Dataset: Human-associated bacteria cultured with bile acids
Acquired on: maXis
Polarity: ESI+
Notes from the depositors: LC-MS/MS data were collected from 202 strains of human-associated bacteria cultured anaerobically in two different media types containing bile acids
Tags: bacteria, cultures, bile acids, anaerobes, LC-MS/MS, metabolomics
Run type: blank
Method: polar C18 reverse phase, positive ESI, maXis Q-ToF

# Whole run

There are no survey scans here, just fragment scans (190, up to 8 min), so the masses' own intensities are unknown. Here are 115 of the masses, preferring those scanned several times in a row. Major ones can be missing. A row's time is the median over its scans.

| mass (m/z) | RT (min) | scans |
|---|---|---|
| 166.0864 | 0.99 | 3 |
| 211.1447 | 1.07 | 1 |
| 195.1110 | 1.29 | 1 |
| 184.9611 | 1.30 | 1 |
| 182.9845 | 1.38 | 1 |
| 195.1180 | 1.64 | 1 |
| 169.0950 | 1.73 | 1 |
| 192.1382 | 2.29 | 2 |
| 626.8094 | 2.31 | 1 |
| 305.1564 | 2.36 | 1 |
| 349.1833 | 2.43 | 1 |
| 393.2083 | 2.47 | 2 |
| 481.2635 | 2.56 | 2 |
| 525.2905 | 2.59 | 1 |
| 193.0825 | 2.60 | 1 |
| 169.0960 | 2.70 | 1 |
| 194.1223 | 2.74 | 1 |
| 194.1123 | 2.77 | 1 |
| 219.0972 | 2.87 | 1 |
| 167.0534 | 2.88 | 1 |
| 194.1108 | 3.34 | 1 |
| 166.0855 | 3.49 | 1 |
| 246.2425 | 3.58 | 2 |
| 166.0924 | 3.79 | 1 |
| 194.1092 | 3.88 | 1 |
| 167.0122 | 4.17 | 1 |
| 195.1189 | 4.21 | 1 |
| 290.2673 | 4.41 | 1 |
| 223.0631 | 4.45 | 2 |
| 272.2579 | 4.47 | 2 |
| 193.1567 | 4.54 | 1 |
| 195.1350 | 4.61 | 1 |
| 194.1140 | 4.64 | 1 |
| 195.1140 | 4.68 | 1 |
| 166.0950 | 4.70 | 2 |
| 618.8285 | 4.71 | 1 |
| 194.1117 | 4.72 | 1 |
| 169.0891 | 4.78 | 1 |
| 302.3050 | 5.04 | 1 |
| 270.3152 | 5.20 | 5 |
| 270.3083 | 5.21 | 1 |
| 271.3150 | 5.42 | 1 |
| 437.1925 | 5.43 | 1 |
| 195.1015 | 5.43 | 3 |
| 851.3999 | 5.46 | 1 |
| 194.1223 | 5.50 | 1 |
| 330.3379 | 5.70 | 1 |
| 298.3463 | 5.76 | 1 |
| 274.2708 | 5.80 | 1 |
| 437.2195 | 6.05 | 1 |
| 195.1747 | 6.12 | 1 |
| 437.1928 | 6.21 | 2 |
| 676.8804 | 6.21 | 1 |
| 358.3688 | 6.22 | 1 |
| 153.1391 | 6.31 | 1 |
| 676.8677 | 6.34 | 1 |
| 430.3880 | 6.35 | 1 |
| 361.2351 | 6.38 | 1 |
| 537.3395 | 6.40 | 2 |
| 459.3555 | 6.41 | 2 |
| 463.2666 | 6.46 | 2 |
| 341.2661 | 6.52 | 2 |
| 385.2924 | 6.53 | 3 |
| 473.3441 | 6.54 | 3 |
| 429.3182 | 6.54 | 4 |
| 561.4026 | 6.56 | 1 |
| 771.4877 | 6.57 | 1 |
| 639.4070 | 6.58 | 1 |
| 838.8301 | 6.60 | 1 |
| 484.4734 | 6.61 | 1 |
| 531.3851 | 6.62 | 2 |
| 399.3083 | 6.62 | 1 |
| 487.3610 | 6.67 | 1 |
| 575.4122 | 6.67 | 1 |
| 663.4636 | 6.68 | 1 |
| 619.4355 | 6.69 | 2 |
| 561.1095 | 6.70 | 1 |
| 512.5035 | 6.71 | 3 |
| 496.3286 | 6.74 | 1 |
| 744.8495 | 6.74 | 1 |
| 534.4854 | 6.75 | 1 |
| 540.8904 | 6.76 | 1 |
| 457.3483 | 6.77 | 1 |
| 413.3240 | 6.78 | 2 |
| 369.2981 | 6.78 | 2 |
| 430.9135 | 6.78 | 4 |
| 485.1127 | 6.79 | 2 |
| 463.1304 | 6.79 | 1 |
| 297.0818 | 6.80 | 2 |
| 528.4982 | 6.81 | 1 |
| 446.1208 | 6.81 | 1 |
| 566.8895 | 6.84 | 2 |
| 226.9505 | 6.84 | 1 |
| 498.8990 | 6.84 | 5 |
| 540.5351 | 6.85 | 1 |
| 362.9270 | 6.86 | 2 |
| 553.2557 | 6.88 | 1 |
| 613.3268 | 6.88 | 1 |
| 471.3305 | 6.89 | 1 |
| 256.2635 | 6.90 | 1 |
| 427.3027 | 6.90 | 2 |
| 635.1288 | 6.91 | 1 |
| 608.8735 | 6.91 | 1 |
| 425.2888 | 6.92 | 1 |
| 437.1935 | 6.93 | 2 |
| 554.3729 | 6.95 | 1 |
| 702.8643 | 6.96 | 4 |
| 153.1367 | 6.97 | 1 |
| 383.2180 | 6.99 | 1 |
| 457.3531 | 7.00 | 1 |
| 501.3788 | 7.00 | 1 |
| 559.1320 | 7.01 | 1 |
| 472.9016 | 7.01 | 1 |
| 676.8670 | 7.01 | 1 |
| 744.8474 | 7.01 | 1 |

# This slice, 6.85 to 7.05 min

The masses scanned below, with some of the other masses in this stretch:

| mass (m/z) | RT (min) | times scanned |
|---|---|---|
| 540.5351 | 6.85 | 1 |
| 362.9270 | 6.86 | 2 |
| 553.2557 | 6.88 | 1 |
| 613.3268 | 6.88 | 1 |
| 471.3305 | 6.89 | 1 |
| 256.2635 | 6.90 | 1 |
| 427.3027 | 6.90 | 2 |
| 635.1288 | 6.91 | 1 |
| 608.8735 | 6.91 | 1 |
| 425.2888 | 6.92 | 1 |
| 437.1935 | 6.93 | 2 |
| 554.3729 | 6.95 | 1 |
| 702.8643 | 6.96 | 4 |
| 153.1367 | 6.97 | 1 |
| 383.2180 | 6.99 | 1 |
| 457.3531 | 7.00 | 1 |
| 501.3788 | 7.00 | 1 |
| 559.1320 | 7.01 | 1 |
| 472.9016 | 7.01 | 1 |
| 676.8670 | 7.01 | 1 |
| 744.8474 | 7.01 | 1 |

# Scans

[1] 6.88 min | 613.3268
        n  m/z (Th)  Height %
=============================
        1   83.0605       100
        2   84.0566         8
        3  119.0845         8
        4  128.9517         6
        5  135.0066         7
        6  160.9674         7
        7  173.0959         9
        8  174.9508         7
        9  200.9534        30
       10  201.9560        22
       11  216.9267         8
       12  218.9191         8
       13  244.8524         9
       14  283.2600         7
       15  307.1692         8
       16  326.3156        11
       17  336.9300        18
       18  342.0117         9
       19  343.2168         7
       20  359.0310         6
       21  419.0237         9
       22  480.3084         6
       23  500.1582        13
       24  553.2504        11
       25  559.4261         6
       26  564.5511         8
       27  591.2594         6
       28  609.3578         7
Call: Tentative composition C34H37N12+. A better scan would help confirm this.

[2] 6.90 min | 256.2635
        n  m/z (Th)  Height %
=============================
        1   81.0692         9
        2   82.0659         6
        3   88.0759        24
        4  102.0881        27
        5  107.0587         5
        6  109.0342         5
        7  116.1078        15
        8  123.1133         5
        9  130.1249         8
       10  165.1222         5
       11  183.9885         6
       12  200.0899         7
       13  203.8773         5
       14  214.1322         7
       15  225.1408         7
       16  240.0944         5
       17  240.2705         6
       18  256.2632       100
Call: Ion C16H34NO+, likely [M+H]+ of C16H33NO; structure open.

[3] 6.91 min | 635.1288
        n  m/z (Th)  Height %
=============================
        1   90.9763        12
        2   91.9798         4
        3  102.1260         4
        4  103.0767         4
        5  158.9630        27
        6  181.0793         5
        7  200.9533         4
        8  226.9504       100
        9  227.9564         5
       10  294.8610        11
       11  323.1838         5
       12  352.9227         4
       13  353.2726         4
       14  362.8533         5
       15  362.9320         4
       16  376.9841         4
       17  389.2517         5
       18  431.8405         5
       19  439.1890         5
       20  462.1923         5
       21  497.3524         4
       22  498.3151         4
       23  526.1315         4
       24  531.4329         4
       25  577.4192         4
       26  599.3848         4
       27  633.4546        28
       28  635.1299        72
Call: Likely inorganic or metal-containing ion. A better scan would help confirm this.

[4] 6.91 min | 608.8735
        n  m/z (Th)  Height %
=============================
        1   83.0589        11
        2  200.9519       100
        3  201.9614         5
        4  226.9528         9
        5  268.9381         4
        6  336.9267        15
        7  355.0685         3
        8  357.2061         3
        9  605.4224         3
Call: Likely inorganic or metal-containing ion.

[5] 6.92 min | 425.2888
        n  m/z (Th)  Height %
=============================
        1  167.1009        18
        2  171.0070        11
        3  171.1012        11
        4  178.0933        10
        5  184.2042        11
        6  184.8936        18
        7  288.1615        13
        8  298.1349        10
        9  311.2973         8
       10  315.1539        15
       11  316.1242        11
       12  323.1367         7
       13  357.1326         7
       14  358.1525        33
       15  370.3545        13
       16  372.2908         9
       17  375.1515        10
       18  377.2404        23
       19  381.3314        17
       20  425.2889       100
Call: Tentative composition C22H42NaO6+. A better scan would help confirm this. Some main peaks are unassigned, so the spectrum may be mixed.

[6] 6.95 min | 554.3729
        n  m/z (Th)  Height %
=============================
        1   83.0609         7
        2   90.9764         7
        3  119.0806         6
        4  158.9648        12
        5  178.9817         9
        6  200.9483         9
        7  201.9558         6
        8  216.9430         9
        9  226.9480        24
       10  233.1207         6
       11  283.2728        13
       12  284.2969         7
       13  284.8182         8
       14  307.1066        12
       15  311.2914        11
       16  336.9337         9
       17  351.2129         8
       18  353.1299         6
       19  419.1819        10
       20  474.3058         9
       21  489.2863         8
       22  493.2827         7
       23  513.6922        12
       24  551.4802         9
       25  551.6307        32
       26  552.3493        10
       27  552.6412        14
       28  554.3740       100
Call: Small ions: 119.0806 C4H11N2O2+, 83.0609 C4H7N2+.

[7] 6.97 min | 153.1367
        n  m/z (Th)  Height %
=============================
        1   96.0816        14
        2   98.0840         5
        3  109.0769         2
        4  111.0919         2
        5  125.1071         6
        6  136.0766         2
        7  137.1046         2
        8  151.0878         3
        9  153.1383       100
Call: Small ions: 125.1071 C7H13N2+.

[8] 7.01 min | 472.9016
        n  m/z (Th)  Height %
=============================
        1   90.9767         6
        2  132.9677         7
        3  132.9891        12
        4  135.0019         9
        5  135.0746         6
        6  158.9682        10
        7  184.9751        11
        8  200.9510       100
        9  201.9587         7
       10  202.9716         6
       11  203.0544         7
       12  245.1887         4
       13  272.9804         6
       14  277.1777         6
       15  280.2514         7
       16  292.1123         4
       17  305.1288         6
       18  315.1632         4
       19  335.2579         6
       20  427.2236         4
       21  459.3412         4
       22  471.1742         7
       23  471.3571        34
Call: Likely inorganic or metal-containing ion. A better scan would help confirm this.

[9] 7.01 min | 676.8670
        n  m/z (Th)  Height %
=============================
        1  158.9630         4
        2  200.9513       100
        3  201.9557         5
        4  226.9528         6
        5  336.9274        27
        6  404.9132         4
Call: Likely inorganic or metal-containing ion.

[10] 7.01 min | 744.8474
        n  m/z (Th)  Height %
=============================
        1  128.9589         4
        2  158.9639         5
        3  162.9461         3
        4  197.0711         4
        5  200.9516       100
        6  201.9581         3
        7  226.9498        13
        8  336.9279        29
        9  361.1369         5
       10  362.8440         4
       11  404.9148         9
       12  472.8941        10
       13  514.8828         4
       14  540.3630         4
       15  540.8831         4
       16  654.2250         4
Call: Reads as salt cluster ion (C8H13O22PNa11+).

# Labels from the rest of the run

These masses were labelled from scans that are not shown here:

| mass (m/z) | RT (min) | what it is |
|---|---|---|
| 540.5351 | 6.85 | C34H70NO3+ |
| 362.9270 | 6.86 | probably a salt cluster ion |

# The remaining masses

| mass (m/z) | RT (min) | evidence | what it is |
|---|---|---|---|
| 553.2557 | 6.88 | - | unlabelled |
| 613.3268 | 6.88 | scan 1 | tentatively C34H37N12+ |
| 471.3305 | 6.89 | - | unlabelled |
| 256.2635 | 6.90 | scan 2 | probably C16H33NO [M+H]+ |
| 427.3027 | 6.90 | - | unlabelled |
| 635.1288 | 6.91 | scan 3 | probably an inorganic or metal-containing ion |
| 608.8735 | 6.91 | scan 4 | probably an inorganic or metal-containing ion |
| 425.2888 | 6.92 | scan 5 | tentatively C22H42NaO6+ (the spectrum may be mixed) |
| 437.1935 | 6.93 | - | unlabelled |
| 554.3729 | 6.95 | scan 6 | unlabelled |
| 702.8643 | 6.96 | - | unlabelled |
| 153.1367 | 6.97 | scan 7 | unlabelled |
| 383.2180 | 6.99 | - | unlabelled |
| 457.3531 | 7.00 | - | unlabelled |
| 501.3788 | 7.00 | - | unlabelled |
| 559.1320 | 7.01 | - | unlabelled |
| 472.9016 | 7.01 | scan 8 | probably an inorganic or metal-containing ion |
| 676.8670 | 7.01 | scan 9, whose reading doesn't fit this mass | unlabelled |
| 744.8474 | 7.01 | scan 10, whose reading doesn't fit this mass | unlabelled |